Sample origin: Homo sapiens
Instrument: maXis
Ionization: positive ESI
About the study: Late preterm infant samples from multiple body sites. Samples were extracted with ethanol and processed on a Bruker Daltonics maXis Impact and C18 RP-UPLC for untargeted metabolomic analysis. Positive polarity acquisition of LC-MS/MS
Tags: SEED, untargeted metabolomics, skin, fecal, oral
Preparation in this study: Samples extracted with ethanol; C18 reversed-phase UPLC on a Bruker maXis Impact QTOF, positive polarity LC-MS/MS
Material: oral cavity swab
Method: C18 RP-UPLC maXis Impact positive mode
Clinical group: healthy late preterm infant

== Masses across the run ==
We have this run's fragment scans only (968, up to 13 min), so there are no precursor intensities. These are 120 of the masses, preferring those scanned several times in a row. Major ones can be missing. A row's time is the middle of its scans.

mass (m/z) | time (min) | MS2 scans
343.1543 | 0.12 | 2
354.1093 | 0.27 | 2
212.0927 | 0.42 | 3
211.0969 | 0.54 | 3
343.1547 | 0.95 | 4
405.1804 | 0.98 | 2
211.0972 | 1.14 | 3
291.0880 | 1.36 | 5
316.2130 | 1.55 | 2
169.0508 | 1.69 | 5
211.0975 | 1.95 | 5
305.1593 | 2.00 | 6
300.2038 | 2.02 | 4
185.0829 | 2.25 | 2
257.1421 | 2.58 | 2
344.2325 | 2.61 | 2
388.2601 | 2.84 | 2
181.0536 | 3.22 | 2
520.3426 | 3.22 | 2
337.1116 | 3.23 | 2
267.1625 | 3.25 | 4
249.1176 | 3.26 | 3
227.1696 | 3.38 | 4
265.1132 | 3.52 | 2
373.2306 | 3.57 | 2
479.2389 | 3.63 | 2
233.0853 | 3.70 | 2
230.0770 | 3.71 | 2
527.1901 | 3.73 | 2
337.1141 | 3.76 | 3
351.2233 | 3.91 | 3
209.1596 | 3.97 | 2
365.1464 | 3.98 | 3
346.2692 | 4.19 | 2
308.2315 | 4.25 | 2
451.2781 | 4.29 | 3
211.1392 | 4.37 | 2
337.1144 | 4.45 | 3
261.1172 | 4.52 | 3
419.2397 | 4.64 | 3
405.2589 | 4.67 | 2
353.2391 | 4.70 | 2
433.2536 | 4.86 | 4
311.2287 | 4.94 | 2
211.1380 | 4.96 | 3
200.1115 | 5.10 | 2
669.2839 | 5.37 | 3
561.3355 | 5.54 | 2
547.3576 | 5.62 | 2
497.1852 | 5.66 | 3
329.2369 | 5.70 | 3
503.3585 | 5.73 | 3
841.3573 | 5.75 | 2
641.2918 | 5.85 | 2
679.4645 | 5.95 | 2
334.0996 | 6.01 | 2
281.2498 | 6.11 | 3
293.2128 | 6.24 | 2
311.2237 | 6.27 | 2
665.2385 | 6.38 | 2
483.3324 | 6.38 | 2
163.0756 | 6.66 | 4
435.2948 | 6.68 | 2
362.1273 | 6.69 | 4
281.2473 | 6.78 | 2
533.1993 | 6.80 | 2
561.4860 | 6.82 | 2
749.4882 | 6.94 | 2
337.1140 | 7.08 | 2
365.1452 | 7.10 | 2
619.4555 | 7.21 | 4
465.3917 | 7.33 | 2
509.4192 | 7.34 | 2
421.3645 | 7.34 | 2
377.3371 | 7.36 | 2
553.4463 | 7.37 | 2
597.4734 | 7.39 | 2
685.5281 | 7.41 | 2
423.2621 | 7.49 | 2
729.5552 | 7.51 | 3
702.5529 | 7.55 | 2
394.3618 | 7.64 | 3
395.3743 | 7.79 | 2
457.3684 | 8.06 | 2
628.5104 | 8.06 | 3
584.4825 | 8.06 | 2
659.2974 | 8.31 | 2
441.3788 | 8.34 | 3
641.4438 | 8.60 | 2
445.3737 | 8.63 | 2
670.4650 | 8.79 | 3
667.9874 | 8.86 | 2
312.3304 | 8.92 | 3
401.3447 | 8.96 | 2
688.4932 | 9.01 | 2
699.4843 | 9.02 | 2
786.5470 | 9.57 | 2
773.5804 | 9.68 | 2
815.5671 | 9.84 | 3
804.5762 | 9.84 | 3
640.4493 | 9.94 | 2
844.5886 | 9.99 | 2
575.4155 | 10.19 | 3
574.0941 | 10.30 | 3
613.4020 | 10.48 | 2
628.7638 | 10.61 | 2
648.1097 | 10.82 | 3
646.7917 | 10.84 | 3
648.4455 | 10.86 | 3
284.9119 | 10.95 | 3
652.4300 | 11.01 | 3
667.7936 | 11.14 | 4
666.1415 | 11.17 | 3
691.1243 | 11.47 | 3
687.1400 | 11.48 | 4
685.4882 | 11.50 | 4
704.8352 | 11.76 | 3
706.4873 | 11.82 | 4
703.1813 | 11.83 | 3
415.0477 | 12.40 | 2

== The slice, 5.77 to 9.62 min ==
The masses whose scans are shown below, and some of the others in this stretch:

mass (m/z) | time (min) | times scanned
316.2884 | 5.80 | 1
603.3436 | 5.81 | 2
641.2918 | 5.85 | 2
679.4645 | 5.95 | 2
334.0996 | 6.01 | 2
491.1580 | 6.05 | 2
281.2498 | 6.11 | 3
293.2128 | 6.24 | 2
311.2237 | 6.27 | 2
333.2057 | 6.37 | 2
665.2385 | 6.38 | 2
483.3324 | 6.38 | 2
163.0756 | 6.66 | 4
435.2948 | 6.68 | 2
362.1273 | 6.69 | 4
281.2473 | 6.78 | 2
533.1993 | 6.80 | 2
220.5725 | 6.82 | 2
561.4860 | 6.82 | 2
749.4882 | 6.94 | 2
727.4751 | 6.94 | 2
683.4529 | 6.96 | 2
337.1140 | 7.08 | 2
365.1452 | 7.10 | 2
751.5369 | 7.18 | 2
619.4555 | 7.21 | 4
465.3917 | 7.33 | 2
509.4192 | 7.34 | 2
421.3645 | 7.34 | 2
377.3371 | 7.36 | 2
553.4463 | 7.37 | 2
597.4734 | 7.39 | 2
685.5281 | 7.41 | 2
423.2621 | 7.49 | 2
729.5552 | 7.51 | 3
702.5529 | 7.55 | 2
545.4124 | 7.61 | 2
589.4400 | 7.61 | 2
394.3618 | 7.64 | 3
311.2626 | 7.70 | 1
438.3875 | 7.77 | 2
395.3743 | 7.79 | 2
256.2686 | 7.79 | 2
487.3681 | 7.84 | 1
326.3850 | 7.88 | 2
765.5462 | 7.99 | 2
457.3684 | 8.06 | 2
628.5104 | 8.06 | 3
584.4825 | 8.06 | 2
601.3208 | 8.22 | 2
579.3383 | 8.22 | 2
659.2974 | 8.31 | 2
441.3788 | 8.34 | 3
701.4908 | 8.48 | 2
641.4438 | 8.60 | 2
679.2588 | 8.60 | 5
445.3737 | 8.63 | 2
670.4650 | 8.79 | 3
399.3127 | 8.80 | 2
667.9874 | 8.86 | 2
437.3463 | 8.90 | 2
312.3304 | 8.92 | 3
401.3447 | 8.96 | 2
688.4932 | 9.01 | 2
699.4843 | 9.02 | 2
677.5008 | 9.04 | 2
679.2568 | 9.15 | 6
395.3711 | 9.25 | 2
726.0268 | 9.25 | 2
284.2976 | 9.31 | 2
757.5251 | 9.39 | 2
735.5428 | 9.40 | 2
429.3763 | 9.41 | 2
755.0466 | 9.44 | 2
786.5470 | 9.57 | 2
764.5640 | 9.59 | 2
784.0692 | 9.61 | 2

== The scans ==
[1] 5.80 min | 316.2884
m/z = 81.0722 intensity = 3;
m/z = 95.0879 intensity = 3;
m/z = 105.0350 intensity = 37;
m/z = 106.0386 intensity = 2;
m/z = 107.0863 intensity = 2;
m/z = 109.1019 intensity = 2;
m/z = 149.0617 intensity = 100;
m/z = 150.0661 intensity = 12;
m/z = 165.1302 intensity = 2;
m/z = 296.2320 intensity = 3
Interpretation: Ion formula probably C18H38NO3+. Much of the strong signal is not assigned to this ion.

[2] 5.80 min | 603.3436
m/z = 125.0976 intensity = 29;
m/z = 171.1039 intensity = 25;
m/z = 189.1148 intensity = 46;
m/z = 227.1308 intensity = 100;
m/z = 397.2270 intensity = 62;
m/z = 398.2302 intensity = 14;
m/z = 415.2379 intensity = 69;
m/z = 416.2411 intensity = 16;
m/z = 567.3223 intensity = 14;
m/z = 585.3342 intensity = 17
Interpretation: Precursor loses H2O to 585.3342, 2 H2O to 567.3223. Ion formula probably C30H51O12+.

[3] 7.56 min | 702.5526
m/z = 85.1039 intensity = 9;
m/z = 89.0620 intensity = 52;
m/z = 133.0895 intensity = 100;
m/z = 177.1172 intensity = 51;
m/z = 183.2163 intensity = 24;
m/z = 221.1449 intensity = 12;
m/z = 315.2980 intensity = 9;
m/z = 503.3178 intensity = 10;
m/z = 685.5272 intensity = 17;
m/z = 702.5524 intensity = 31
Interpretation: Precursor loses NH3 to 685.5272. Low-mass fragments fit 89.0620 C4H9O2+. Commonly read as 89.0620 (polyethylene glycol unit), though other structures fit.

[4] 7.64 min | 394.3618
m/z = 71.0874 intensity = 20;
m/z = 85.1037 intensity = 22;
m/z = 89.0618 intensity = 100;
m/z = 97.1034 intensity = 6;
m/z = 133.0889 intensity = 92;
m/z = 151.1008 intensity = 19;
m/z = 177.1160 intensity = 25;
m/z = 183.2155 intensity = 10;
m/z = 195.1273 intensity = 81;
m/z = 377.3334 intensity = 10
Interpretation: Precursor loses NH3 to 377.3334. Low-mass fragments fit 97.1034 C7H13+, 89.0618 C4H9O2+, 71.0874 C5H11+. Commonly read as 89.0618 (polyethylene glycol unit), though other structures fit.

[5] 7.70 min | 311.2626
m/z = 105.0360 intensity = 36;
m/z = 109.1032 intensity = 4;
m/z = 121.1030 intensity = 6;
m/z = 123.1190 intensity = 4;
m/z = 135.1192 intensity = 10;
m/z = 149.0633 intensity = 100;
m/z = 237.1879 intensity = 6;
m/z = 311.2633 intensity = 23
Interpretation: Low-mass fragments fit 135.1192 C10H15+, 121.1030 C9H13+.

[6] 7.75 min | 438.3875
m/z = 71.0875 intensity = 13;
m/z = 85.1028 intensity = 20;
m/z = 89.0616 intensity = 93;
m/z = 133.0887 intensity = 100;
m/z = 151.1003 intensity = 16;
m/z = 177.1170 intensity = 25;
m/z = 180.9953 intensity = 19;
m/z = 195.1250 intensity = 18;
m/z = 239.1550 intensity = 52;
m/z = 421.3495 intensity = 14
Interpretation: Low-mass fragments fit 89.0616 C4H9O2+, 85.1028 C6H13+, 71.0875 C5H11+. Commonly read as 89.0616 (polyethylene glycol unit), though other structures fit.

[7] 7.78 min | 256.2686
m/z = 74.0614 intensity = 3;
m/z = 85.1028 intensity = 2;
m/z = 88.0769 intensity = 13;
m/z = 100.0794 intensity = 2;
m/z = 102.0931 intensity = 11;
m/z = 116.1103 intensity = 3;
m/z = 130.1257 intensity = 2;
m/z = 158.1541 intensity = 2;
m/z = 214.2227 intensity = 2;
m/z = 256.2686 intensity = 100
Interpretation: Precursor loses C3H6 to 214.2227.

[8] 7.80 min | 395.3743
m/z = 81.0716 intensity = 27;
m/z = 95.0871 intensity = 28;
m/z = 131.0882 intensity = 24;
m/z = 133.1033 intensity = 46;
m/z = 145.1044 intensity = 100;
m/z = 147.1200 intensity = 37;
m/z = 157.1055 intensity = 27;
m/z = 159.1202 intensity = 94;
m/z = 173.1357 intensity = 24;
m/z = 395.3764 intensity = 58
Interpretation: Low-mass fragments fit 95.0871 C7H11+, 81.0716 C6H9+.

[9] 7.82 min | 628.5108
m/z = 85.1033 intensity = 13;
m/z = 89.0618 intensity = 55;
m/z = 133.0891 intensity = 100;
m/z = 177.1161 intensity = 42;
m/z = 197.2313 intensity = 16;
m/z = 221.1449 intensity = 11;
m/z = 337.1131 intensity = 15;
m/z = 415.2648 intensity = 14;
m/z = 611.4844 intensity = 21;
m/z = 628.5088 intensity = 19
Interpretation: Precursor loses NH3 to 611.4844. Low-mass fragments fit 89.0618 C4H9O2+, 85.1033 C6H13+. Commonly read as 89.0618 (polyethylene glycol unit), though other structures fit.

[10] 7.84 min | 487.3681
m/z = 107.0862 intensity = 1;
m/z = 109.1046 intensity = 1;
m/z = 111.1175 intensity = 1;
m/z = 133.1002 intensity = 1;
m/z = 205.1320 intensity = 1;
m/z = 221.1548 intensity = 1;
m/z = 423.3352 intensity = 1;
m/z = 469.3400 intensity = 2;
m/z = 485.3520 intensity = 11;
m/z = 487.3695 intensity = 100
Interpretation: Low-mass fragments fit 111.1175 C8H15+. Ranked ion formulas (unconfirmed): C33H47N2O+, score 0.39.

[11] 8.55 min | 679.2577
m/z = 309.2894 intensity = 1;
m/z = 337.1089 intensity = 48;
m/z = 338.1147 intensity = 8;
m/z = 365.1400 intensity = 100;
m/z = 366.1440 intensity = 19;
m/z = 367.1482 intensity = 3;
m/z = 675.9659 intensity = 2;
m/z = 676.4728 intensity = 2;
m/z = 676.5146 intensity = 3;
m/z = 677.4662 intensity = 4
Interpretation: Ranked ion formulas (unconfirmed): C33H43O15+, score 0.36.

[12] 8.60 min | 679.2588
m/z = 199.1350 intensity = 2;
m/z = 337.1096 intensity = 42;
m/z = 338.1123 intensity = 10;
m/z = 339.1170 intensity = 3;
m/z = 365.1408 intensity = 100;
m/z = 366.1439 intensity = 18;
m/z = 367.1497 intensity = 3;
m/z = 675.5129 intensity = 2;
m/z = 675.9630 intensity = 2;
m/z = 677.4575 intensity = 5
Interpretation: Ranked ion formulas (unconfirmed): C33H43O15+, score 0.41.

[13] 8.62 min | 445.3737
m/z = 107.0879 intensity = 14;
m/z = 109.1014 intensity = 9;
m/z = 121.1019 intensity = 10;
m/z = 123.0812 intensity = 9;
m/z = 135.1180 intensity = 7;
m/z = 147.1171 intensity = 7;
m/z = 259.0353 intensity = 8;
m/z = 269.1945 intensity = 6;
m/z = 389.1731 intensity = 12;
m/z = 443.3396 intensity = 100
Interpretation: Ion formula probably C29H49O3+. This scan alone may not settle the call. Much of the strong signal is not assigned to this ion.

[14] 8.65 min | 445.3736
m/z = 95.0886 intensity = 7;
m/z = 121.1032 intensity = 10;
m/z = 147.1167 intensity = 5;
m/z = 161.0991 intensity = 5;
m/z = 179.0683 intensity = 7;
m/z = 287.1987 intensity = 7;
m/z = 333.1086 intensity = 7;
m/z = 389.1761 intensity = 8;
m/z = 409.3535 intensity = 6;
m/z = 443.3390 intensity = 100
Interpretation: Ion formula probably C29H49O3+. This scan alone may not settle the call. Much of the strong signal is not assigned to this ion.

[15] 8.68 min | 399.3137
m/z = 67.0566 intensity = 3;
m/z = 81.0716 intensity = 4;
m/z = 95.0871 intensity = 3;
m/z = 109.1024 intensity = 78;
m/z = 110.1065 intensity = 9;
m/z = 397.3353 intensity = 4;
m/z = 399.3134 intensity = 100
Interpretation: Low-mass fragments fit 109.1024 C8H13+, 81.0716 C6H9+. Ranked ion formulas (unconfirmed): C23H43O5+, score 0.28.

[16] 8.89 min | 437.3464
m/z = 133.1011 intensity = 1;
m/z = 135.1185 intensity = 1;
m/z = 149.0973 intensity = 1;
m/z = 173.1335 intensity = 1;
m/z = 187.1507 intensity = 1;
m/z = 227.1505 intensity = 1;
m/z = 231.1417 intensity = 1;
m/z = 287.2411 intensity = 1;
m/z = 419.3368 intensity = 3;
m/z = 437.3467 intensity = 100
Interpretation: Precursor loses H2O to 419.3368. Composition C30H45O2+; not identified further. This scan alone may not settle the call. Estimated probability 0.91.

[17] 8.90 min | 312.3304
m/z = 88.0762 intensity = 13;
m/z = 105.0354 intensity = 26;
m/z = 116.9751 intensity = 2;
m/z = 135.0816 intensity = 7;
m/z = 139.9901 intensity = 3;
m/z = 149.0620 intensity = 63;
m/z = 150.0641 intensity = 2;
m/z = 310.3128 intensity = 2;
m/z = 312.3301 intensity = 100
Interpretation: Composition C20H42NO+; not identified further. This scan alone may not settle the call.

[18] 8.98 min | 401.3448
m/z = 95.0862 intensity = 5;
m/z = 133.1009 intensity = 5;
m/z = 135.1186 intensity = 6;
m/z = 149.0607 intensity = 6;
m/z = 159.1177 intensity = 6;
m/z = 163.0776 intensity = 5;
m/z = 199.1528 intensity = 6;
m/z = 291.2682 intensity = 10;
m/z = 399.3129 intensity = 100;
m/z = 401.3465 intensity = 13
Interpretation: Composition C27H45O2+; not identified further. This scan alone may not settle the call. Much of the strong signal is not assigned to this ion.

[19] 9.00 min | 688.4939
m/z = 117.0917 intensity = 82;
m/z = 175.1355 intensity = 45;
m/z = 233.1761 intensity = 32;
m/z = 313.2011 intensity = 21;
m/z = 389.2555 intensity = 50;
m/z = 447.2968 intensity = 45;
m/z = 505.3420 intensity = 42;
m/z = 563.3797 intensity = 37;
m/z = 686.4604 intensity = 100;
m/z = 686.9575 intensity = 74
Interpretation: Ion formula probably C37H70NO10+. Another ion of the same compound would help confirm this. Estimated probability 0.54.

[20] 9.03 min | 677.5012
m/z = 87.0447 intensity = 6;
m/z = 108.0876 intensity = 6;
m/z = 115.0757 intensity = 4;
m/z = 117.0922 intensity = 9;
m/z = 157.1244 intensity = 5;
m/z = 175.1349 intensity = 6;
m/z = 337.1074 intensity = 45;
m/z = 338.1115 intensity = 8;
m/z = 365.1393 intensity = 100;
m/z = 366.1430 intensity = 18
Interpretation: Ion formula probably C37H70N2NaO7+. This scan alone may not settle the call.

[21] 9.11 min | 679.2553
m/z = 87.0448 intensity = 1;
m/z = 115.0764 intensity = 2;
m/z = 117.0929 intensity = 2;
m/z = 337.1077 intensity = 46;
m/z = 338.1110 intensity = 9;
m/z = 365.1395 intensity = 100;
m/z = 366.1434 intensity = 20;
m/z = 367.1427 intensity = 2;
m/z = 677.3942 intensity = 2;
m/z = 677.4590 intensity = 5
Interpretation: Ranked ion formulas (unconfirmed): C33H43O15+, score 0.13; C40H39O10+, score 0.09.

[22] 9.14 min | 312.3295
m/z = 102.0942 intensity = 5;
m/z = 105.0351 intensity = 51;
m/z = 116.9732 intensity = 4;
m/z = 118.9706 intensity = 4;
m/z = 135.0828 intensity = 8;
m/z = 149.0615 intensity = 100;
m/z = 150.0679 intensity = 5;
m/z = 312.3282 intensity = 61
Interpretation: Composition C20H42NO+; not identified further. This scan alone may not settle the call. Much of the strong signal is not assigned to this ion.

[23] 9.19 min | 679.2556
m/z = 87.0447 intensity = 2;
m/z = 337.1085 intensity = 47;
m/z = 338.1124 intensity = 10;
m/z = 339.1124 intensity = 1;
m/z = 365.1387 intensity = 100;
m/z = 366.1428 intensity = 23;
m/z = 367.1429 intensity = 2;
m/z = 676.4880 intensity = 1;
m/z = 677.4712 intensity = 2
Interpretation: Ranked ion formulas (unconfirmed): C33H43O15+, score 0.16; C40H39O10+, score 0.09.

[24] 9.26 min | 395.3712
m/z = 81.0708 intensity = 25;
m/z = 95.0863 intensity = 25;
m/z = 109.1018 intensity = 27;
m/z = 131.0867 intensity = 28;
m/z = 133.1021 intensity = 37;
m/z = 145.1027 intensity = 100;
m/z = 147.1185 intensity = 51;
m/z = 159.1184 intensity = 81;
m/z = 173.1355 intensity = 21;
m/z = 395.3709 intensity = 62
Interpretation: Likely formula C29H50O2 ([M+H-2H2O]+, ion C29H47+). Estimated probability 0.90.

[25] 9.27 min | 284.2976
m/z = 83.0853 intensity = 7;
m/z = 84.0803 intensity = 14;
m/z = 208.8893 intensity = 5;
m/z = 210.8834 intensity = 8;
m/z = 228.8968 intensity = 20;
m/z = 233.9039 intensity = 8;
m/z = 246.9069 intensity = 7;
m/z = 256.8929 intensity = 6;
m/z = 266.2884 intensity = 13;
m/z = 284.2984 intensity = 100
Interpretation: Precursor loses H2O to 266.2884. Composition C18H38NO+; not identified further. This scan alone may not settle the call.

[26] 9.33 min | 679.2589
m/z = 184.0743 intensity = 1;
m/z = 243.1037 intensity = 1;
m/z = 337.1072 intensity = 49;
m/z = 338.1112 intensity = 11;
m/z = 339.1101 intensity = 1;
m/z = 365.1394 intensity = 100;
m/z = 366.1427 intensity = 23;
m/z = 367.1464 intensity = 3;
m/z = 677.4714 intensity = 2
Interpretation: Ranked ion formulas (unconfirmed): C33H43O15+, score 0.39.

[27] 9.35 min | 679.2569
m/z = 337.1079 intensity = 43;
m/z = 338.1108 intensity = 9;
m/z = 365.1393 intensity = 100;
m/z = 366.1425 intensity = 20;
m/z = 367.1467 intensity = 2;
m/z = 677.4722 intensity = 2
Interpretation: Ranked ion formulas (unconfirmed): C33H43O15+, score 0.17.

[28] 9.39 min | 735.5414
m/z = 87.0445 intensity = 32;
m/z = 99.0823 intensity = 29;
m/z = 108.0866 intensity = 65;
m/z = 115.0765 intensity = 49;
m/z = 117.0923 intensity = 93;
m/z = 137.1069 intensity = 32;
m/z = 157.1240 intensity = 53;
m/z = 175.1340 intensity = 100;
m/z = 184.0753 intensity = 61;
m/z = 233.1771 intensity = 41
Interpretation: Ion formula probably C42H76N2O6P+. This scan alone may not settle the call. Estimated probability 0.79.

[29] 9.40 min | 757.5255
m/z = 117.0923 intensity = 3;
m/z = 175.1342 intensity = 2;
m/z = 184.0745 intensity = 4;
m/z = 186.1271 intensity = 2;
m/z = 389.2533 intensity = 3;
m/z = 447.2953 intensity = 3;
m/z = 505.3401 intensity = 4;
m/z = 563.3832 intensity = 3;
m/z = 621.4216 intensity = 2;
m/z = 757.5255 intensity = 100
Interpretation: Ion formula probably C42H75N2NaO6P+. Another ion of the same compound would help confirm this. Estimated probability 0.88.

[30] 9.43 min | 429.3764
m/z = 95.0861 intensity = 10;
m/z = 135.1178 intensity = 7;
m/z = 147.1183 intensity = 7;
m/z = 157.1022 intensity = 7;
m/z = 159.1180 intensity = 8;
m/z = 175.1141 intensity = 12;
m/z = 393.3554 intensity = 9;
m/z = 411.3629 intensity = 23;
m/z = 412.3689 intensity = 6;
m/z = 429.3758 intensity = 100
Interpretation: Precursor loses 2 H2O to 393.3554. [M+H]+ of C29H48O2; a weak lead is CCC(CCC(C)C1CCC2C3C(=O)C=C4CC(O)CCC4(C)C3CCC12C)C(C)C or something close to it. Estimated probability 0.51.
Ranked candidates for C29H48O2 [M+H]+:
  CCC(CCC(C)C1CCC2C3C(=O)C=C4CC(O)CCC4(C)C3CCC12C)C(C)C: 24%
  6alpha-hydroxystigmast-4-en-3-one, CCC(CCC(C)C1CCC2C3CC(O)C4=CC(=O)CCC4(C)C3CCC12C)C(C)C: 10%
  CCC(CCC(C)C1CCC2C3C(C=O)=C4CC(O)CCC4(C)C3CCC12C)C(C)C: 5%
  not listed: 61%

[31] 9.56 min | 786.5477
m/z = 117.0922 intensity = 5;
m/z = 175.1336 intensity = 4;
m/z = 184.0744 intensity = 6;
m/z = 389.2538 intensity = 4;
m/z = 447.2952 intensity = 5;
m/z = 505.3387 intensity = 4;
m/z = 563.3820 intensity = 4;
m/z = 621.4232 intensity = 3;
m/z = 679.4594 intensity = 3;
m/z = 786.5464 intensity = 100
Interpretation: Ion formula probably C44H78NNaO7P+. Another ion of the same compound would help confirm this. Estimated probability 0.67.

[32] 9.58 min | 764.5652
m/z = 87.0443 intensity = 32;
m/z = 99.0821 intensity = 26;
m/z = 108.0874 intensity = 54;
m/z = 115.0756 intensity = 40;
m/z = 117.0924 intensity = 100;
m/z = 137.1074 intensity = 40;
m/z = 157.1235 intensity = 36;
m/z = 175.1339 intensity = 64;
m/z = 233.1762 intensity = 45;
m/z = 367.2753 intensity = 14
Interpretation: Tentatively the lipid PC O-36:6 (C44H78NO7P, [M+H]+). This scan alone may not settle the call. Estimated probability 0.62.

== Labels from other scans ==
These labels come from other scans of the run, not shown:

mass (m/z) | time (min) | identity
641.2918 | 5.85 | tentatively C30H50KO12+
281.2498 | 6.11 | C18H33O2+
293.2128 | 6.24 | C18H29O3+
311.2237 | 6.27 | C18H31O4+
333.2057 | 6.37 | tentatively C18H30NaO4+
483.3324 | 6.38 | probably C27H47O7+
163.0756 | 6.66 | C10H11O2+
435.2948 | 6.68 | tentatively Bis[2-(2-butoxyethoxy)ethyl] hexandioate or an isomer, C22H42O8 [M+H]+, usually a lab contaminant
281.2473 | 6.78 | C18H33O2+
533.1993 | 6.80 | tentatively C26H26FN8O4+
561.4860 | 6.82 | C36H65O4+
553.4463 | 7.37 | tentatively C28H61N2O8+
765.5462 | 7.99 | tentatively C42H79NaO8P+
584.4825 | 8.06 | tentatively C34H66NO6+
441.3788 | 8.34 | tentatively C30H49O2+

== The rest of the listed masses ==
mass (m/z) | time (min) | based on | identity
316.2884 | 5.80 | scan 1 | tentatively C18H38NO3+ (the spectrum may be mixed)
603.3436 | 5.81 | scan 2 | tentatively C30H51O12+
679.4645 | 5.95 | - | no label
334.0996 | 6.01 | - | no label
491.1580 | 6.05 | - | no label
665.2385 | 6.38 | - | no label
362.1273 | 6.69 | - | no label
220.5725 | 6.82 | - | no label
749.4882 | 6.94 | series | likely a PEG-type polymer or detergent, one of a series 44.026 Da apart in neutral mass
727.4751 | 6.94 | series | likely a PEG-type polymer or detergent, one of a series 44.026 Da apart in neutral mass
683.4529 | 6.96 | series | likely a PEG-type polymer or detergent, one of a series 44.026 Da apart in neutral mass
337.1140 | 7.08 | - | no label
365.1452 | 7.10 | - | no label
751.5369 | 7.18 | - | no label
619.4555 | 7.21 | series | likely a PEG-type polymer or detergent, one of a series 44.026 Da apart in neutral mass
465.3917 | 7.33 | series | likely a PEG-type polymer or detergent, one of a series 44.026 Da apart in neutral mass
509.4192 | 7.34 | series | likely a PEG-type polymer or detergent, one of a series 44.026 Da apart in neutral mass
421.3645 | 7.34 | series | likely a PEG-type polymer or detergent, one of a series 44.026 Da apart in neutral mass
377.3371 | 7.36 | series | likely a PEG-type polymer or detergent, one of a series 44.026 Da apart in neutral mass
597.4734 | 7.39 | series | likely a PEG-type polymer or detergent, one of a series 44.026 Da apart in neutral mass
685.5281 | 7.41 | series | likely a PEG-type polymer or detergent, one of a series 44.026 Da apart in neutral mass
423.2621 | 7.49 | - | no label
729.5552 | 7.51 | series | likely a PEG-type polymer or detergent, one of a series 44.026 Da apart in neutral mass
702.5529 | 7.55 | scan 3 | no label
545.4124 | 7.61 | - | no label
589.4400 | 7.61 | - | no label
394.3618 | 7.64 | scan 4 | no label
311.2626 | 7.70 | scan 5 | no label
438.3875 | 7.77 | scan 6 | no label
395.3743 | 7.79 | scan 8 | no label
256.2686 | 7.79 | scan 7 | no label
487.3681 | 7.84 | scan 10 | no label
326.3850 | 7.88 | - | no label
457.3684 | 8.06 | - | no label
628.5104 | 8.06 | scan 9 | no label
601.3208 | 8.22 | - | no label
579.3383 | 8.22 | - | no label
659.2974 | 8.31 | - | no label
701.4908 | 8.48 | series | likely a PEG-type polymer or detergent, one of a series 44.026 Da apart in neutral mass
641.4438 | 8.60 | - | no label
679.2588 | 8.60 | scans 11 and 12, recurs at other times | no label (perhaps background, or a peak's tail)
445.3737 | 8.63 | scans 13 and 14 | tentatively C29H49O3+ (the spectrum may be mixed)
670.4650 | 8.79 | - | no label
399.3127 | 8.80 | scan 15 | no label
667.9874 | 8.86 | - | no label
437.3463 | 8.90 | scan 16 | probably C30H45O2+
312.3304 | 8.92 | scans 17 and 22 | probably C20H42NO+
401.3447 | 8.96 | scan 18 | probably C27H45O2+ (the spectrum may be mixed)
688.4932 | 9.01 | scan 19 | tentatively C37H70NO10+
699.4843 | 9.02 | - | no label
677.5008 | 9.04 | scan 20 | tentatively C37H70N2NaO7+
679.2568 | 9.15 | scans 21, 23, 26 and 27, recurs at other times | no label (perhaps background, or a peak's tail)
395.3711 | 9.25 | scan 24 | probably C29H50O2 [M+H-2H2O]+
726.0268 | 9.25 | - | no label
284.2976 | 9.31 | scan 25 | probably C18H38NO+
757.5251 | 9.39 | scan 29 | tentatively C42H75N2NaO6P+
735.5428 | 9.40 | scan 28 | tentatively C42H76N2O6P+
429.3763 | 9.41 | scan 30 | tentatively CCC(CCC(C)C1CCC2C3C(=O)C=C4CC(O)CCC4(C)C3CCC12C)C(C)C or an isomer, C29H48O2 [M+H]+
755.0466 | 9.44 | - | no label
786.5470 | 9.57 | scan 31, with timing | probably [M+Na]+ of the molecule that gives 764.5640 (tentatively PC O-36:6)
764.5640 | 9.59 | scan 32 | tentatively PC O-36:6, C44H78NO7P [M+H]+
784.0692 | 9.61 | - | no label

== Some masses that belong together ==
- At 9.59 min, 2 masses probably come from one molecule, tentatively PC O-36:6 (C44H78NO7P): 764.5640 [M+H]+ and 786.5470 [M+Na]+.